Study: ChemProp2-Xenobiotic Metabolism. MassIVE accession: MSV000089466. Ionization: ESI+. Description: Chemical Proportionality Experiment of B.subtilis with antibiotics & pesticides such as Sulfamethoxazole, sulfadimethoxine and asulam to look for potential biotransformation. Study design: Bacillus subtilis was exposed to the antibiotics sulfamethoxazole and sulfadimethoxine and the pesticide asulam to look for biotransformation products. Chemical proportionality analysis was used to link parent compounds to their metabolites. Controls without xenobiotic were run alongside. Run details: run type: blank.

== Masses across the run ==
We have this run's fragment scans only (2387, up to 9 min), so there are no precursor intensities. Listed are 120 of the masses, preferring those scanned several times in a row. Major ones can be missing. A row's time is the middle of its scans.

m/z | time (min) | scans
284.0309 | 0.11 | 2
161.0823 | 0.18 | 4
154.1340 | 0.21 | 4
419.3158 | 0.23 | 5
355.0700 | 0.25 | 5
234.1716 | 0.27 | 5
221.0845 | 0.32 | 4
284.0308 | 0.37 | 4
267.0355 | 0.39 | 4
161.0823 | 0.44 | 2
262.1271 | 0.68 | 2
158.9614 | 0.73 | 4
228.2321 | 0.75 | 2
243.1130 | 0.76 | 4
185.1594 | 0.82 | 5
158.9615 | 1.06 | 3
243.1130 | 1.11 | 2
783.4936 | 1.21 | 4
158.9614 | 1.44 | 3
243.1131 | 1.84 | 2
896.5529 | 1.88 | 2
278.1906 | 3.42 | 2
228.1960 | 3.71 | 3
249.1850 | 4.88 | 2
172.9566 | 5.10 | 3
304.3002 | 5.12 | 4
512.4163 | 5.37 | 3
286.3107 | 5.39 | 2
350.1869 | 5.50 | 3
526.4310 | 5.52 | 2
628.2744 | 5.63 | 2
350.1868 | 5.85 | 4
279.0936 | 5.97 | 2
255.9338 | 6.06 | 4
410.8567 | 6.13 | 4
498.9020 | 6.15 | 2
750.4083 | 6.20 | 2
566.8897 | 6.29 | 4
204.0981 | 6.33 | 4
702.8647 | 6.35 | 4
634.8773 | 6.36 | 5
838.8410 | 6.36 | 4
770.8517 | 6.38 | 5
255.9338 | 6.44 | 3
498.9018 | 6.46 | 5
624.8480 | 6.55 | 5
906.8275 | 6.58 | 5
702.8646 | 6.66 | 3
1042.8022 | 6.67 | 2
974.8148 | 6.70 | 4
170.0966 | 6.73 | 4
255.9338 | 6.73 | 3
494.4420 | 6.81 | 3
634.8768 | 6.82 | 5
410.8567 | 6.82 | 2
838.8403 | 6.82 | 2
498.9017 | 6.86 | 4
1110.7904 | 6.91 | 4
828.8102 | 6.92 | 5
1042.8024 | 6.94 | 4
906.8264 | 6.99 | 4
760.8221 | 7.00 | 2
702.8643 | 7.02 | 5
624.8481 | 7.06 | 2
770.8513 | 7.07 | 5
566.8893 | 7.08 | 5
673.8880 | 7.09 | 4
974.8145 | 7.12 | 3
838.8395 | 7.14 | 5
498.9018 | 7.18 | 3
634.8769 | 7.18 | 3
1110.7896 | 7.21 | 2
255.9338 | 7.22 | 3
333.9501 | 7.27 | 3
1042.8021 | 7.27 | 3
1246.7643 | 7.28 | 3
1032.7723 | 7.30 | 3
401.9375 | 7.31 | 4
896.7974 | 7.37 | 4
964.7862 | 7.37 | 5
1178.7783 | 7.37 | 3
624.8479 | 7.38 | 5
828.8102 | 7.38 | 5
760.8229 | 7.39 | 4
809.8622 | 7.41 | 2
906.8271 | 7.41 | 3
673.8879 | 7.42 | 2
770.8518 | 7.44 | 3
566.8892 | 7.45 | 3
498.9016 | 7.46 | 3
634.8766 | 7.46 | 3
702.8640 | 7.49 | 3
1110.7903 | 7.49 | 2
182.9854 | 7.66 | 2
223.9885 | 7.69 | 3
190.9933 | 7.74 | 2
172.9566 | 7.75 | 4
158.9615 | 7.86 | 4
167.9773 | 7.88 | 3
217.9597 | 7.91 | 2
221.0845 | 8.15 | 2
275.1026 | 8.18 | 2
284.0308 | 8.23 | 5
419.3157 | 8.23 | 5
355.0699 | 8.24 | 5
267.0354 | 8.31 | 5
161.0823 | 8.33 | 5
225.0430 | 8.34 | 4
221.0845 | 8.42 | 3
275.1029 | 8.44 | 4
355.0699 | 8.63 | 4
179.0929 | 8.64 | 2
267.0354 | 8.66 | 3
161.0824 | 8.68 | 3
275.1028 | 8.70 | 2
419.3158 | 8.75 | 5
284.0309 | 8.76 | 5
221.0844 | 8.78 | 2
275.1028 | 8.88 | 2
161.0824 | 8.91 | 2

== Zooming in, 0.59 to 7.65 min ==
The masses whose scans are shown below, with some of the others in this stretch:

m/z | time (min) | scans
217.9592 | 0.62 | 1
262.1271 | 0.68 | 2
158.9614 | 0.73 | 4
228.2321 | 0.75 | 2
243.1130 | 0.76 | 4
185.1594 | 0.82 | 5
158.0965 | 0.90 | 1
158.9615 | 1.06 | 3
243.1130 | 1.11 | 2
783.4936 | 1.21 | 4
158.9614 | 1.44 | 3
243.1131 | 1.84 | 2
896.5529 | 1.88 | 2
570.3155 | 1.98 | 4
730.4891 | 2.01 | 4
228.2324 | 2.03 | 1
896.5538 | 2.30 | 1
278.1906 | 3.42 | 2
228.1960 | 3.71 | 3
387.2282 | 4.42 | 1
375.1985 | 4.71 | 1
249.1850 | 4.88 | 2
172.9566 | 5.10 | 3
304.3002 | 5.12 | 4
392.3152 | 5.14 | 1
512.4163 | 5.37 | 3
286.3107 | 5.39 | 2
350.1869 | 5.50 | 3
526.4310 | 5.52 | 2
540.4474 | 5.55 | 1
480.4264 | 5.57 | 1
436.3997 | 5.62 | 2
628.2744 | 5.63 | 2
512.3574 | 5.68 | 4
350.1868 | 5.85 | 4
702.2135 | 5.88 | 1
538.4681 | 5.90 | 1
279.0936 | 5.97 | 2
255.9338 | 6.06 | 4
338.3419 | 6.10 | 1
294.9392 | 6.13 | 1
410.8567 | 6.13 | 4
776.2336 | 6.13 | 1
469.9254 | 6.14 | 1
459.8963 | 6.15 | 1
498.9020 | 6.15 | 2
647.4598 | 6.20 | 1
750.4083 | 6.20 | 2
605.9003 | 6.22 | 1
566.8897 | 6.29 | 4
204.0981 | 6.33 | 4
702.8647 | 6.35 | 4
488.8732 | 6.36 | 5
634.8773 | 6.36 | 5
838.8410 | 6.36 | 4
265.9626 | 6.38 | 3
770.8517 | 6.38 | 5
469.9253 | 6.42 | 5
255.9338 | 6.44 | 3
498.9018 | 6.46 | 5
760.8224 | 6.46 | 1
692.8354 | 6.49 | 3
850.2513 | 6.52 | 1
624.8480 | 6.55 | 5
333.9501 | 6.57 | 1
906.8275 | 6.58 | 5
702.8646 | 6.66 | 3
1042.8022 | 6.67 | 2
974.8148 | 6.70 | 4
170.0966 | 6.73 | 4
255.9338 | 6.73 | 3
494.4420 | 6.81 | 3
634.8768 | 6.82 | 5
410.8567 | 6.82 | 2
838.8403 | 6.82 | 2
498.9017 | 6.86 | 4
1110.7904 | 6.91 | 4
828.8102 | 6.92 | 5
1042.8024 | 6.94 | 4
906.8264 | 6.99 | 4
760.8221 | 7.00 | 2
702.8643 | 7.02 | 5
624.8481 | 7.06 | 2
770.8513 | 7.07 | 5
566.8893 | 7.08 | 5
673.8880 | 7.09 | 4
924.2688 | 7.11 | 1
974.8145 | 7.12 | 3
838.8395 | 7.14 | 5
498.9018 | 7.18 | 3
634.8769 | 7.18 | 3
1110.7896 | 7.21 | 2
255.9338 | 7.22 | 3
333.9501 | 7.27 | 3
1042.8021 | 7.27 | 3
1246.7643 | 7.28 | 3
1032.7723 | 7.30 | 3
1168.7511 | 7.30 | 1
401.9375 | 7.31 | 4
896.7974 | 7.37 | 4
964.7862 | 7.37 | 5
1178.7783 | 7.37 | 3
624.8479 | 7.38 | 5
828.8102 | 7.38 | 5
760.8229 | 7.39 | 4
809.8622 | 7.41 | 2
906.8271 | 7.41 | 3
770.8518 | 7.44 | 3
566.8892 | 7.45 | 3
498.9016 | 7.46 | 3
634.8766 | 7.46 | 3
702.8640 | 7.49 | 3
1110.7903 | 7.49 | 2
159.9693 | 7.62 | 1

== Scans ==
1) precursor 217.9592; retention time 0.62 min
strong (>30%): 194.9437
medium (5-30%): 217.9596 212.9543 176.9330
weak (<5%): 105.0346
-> Reads as inorganic or metal-containing ion.

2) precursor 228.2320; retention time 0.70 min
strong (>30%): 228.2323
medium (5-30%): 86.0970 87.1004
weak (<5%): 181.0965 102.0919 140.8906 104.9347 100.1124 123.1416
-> Composition C14H30NO+; not identified further. This scan alone may not settle the call.

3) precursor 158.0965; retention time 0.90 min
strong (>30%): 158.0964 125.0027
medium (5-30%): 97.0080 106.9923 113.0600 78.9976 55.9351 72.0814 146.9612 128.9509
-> No formula scored well. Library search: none.

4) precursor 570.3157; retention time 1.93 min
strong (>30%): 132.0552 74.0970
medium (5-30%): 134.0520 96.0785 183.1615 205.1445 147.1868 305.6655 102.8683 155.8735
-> Small ions: 74.0970 C4H12N+. Candidate ion formulas, none certain: C27H50NNaO8P+ 0.40. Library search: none.

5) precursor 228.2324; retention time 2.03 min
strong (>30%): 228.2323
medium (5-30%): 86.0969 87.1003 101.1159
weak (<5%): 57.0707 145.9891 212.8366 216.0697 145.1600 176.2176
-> Ion C14H30NO+, likely [M+H]+ of C14H29NO; structure open.

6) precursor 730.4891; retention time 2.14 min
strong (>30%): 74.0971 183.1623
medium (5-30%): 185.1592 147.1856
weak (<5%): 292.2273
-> Small ions: 74.0971 C4H12N+. Candidate ion formulas, none certain: C42H68NO9+ 0.53. Top candidate: [M+H]+ of C42H67NO9. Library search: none.

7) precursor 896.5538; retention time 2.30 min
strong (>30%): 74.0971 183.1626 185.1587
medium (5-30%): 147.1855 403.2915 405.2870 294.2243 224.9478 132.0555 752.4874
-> Small ions: 132.0555 C7H6N3+. No formula scored well. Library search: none.

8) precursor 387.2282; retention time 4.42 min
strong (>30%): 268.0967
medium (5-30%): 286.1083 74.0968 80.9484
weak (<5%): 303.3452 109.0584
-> Ion formula probably C22H31N2O4+. Much of the strong signal is not assigned to this ion.

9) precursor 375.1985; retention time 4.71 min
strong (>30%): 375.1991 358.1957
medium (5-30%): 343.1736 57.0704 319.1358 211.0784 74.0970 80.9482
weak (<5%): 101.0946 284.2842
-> Ion C22H31O3S+, likely [M+H]+ of C22H30O3S; structure open.

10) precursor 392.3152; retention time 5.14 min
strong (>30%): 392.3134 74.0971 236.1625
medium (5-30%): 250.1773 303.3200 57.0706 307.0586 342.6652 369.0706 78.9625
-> Ion formula probably C22H43NNaO3+. This ion alone may not settle the call.
Peaks:
  57.0706 C4H9+
  74.0971 C4H12N+
  236.1625 C12H23NNaO2+ (C10H20O lost)
  250.1773 C13H25NNaO2+ (C9H18O lost)
  392.3134 precursor

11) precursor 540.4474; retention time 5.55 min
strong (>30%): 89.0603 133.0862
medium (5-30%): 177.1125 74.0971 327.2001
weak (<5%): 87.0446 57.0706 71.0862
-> [M+NH4]+ of C28H58O8; a weak lead is CCCCCCCCCCCCCCOCCOCCOCCOCCOCCOCCOCCO or something close to it.
Peaks:
  87.0446 C4H7O2+

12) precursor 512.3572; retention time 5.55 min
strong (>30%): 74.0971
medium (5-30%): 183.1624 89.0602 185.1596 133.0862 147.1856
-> Small ions: 133.0862 C6H13O3+, 89.0602 C4H9O2+. No formula scored well. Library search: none.

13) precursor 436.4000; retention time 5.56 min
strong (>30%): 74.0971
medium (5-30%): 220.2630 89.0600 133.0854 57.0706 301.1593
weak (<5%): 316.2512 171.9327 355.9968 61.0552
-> Composition C24H54NO5+; not identified further. Class: Organooxygen compounds. This scan alone may not settle the call.
Peaks:
  57.0706 C4H9+

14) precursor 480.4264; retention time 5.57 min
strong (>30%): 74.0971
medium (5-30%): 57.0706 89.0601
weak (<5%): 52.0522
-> Ion formula probably C26H58NO6+.
Peaks:
  57.0706 C4H9+

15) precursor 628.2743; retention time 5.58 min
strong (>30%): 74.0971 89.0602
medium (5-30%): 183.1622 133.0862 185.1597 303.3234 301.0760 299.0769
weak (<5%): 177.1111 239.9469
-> Small ions: 133.0862 C6H13O3+, 89.0602 C4H9O2+. Often a marker: 133.0862 (polyethylene glycol unit), 89.0602 (polyethylene glycol unit); isomers are possible. No formula scored well. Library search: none.

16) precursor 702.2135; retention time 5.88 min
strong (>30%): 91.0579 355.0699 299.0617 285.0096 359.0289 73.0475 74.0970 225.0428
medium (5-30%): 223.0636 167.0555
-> Reads as siloxane background ion.

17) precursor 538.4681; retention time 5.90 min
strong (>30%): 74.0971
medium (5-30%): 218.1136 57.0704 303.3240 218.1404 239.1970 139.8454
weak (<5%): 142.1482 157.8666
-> Ion formula probably C29H64NO7+. This scan alone may not settle the call.
Peaks:
  57.0704 C4H9+

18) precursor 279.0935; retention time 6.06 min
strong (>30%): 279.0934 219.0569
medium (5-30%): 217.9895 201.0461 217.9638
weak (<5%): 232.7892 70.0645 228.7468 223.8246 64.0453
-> Composition C18H16OP+; not identified further. This scan alone may not settle the call.

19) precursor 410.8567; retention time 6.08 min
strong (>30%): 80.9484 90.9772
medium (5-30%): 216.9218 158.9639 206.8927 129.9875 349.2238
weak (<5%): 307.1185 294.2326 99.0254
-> Reads as inorganic or metal-containing ion.

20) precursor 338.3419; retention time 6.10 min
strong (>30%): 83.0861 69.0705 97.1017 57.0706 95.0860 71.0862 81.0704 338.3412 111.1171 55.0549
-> Ion C22H44NO+, likely [M+H]+ of C22H43NO; structure open.
Peaks:
  55.0549 C4H7+
  57.0706 C4H9+
  69.0705 C5H9+
  71.0862 C5H11+
  81.0704 C6H9+
  83.0861 C6H11+
  95.0860 C7H11+
  97.1017 C7H13+
  111.1171 C8H15+
  338.3412 precursor

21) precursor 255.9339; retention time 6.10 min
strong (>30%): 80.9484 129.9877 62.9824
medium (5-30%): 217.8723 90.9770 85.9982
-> Reads as inorganic or metal-containing ion.

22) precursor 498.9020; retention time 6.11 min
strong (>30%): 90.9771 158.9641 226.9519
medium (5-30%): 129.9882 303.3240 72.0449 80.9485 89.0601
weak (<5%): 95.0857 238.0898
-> Reads as salt cluster ion.

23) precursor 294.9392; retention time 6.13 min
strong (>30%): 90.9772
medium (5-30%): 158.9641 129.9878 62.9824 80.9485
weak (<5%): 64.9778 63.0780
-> Reads as salt cluster ion.

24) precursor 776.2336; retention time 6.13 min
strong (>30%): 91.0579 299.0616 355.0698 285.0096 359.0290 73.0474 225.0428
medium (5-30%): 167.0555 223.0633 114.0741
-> Reads as siloxane background ion.

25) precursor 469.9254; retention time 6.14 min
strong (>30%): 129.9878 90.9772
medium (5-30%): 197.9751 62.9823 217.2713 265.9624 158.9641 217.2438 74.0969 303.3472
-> Reads as inorganic or metal-containing ion.

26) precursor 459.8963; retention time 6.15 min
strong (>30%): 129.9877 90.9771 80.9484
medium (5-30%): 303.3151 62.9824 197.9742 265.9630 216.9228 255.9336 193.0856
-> Reads as inorganic or metal-containing ion.

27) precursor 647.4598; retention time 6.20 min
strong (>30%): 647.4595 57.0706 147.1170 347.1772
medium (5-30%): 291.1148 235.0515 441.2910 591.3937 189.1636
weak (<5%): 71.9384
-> [M+H]+ of C42H63O3P; best candidate, uncertain: Irgafos 168, CC(C)(C)c1ccc(OP(Oc2ccc(C(C)(C)C)cc2C(C)(C)C)Oc2ccc(C(C)(C)C)cc2C(C)(C)C)c(C(C)(C)C)c1.
Peaks:
  57.0706 C4H9+
  147.1170 C11H15+
  189.1636 C14H21+
  235.0515 C12H12O3P+
  291.1148 C16H20O3P+
  347.1772 C20H28O3P+
  647.4595 precursor
Chance of each structure for C42H63O3P [M+H]+:
  Irgafos 168, CC(C)(C)c1ccc(OP(Oc2ccc(C(C)(C)C)cc2C(C)(C)C)Oc2ccc(C(C)(C)C)cc2C(C)(C)C)c(C(C)(C)C)c1: 0.50
  tris(3,5-ditert-butylphenyl) phosphite, CC(C)(C)c1cc(OP(Oc2cc(C(C)(C)C)cc(C(C)(C)C)c2)Oc2cc(C(C)(C)C)cc(C(C)(C)C)c2)cc(C(C)(C)C)c1: 0.07
  other: 0.43

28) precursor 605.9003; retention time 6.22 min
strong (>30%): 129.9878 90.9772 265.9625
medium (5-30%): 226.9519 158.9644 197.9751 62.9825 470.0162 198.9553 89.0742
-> Reads as inorganic or metal-containing ion.

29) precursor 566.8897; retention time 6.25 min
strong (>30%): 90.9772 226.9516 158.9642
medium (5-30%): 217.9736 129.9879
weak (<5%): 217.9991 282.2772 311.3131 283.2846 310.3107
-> Reads as salt cluster ion.

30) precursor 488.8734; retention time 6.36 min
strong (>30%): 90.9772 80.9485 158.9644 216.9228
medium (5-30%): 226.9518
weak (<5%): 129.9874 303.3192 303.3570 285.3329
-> Reads as inorganic or metal-containing ion.

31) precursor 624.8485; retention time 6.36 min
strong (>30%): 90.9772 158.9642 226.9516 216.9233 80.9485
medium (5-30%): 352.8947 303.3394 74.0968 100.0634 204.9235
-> Reads as inorganic or metal-containing ion.

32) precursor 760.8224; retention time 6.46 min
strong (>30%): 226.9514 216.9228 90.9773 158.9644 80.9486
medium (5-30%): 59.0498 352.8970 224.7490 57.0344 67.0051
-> Reads as salt cluster ion (C10H10O20ClNa12+).

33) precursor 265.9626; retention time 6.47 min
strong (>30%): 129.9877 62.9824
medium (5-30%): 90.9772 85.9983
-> Reads as inorganic or metal-containing ion.

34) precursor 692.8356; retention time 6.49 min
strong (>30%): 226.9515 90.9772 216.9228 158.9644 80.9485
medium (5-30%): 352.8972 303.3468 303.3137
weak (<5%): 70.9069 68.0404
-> Reads as inorganic or metal-containing ion.

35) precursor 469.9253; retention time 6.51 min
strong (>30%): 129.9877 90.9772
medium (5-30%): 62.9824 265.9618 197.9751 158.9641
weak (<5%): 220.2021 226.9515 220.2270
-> Reads as inorganic or metal-containing ion.

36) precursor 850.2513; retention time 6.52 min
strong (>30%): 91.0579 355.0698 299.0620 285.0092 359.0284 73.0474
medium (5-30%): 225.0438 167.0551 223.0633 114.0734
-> Reads as siloxane background ion.

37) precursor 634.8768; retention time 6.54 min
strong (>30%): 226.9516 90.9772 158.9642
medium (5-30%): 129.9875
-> Reads as salt cluster ion.

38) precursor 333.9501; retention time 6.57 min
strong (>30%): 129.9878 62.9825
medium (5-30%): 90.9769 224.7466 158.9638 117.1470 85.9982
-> Reads as inorganic or metal-containing ion.

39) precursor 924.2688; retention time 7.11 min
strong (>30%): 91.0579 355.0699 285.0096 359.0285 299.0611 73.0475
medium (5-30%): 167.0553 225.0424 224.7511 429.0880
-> Reads as siloxane background ion.

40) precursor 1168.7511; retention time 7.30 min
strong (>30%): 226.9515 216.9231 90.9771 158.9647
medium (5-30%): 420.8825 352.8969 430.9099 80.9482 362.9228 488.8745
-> Reads as salt cluster ion (C16O16ClF24Na10+).

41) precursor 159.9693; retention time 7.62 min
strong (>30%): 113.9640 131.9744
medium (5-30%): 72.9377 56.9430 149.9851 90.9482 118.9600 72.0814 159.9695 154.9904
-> Reads as inorganic or metal-containing ion.

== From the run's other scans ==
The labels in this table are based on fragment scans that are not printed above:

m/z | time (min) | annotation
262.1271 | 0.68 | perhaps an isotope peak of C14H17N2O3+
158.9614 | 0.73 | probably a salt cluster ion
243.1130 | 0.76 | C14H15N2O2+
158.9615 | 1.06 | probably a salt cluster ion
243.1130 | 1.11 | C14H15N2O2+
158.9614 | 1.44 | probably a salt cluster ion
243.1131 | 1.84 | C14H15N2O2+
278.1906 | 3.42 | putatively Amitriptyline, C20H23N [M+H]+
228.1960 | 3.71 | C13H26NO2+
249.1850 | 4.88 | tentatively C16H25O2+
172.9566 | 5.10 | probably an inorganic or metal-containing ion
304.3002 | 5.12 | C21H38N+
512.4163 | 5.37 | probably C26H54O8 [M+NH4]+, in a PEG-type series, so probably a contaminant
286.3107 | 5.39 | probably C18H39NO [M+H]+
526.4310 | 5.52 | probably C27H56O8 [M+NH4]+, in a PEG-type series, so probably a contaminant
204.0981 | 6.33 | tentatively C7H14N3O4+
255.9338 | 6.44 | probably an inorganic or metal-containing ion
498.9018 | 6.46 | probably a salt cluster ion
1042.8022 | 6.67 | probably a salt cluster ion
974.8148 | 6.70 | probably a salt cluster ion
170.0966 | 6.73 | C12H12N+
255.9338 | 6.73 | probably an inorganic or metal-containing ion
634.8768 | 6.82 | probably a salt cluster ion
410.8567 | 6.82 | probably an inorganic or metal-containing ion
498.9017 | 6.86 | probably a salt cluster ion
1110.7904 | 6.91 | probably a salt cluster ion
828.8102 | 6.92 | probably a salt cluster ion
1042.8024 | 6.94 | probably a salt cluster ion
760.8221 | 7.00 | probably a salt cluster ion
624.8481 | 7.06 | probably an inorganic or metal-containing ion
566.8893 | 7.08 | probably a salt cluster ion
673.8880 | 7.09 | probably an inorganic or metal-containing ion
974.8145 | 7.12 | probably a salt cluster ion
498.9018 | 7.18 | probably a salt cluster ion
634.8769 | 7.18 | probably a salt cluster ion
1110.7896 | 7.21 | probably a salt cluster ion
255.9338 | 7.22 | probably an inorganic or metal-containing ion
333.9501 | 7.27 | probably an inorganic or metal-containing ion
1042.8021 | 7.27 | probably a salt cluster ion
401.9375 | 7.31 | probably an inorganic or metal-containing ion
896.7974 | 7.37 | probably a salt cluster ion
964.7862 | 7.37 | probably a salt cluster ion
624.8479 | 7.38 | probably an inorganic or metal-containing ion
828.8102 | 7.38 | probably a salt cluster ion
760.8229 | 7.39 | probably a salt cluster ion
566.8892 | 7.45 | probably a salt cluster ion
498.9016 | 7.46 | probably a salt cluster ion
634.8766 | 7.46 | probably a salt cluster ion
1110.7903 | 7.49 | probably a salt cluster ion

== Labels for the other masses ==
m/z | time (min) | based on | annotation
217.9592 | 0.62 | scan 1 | probably an inorganic or metal-containing ion
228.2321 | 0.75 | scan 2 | probably C14H30NO+
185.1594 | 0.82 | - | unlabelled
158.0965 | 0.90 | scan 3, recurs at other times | unlabelled (perhaps background, or a peak's tail)
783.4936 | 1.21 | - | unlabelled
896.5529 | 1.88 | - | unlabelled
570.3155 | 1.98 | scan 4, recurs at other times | unlabelled (perhaps background, or a peak's tail)
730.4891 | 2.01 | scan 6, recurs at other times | unlabelled (perhaps background, or a peak's tail)
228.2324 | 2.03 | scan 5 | probably C14H29NO [M+H]+
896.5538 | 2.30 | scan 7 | unlabelled
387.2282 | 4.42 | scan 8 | tentatively C22H31N2O4+ (the spectrum may be mixed)
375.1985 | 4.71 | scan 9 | probably C22H30O3S [M+H]+
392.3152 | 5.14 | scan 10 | tentatively C22H43NNaO3+
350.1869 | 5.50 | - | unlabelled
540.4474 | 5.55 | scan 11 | tentatively CCCCCCCCCCCCCCOCCOCCOCCOCCOCCOCCOCCO or an isomer, C28H58O8 [M+NH4]+, usually a lab contaminant
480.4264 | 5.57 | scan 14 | tentatively C26H58NO6+
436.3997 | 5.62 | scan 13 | probably C24H54NO5+
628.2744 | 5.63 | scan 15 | unlabelled
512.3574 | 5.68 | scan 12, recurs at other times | unlabelled (perhaps background, or a peak's tail)
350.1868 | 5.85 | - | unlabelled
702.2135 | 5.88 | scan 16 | probably a siloxane background ion
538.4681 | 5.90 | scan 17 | tentatively C29H64NO7+
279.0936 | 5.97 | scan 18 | probably C18H16OP+
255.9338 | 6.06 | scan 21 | probably an inorganic or metal-containing ion
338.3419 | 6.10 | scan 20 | probably C22H43NO [M+H]+
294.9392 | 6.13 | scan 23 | probably a salt cluster ion
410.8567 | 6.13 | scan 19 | probably an inorganic or metal-containing ion
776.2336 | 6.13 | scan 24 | probably a siloxane background ion
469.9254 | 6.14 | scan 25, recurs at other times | probably an inorganic or metal-containing ion (perhaps background, or a peak's tail)
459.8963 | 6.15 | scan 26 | probably an inorganic or metal-containing ion
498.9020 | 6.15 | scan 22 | probably a salt cluster ion
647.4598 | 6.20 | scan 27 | tentatively Irgafos 168, C42H63O3P [M+H]+, usually a lab contaminant
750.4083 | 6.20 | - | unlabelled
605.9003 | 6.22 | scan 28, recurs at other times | probably an inorganic or metal-containing ion (perhaps background, or a peak's tail)
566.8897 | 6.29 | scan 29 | probably a salt cluster ion
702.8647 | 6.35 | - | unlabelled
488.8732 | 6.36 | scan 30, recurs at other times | probably an inorganic or metal-containing ion (perhaps background, or a peak's tail)
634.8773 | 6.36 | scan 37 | probably a salt cluster ion
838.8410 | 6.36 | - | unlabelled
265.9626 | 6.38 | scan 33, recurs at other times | probably an inorganic or metal-containing ion (perhaps background, or a peak's tail)
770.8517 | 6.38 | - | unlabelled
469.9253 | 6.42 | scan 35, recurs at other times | probably an inorganic or metal-containing ion (perhaps background, or a peak's tail)
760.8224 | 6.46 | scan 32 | probably a salt cluster ion
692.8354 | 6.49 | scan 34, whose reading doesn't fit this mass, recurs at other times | unlabelled (perhaps background, or a peak's tail)
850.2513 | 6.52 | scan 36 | probably a siloxane background ion
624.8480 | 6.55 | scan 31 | probably an inorganic or metal-containing ion
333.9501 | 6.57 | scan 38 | probably an inorganic or metal-containing ion
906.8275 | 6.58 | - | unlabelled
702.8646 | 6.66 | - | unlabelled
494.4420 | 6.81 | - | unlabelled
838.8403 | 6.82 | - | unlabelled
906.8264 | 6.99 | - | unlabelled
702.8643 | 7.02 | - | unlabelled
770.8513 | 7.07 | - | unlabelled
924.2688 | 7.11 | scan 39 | probably a siloxane background ion
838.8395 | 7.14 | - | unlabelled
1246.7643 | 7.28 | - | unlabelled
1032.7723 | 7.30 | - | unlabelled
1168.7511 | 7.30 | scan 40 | probably a salt cluster ion
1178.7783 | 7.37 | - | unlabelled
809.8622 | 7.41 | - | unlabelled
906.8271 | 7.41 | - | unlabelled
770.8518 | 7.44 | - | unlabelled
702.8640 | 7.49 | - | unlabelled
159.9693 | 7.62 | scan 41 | probably an inorganic or metal-containing ion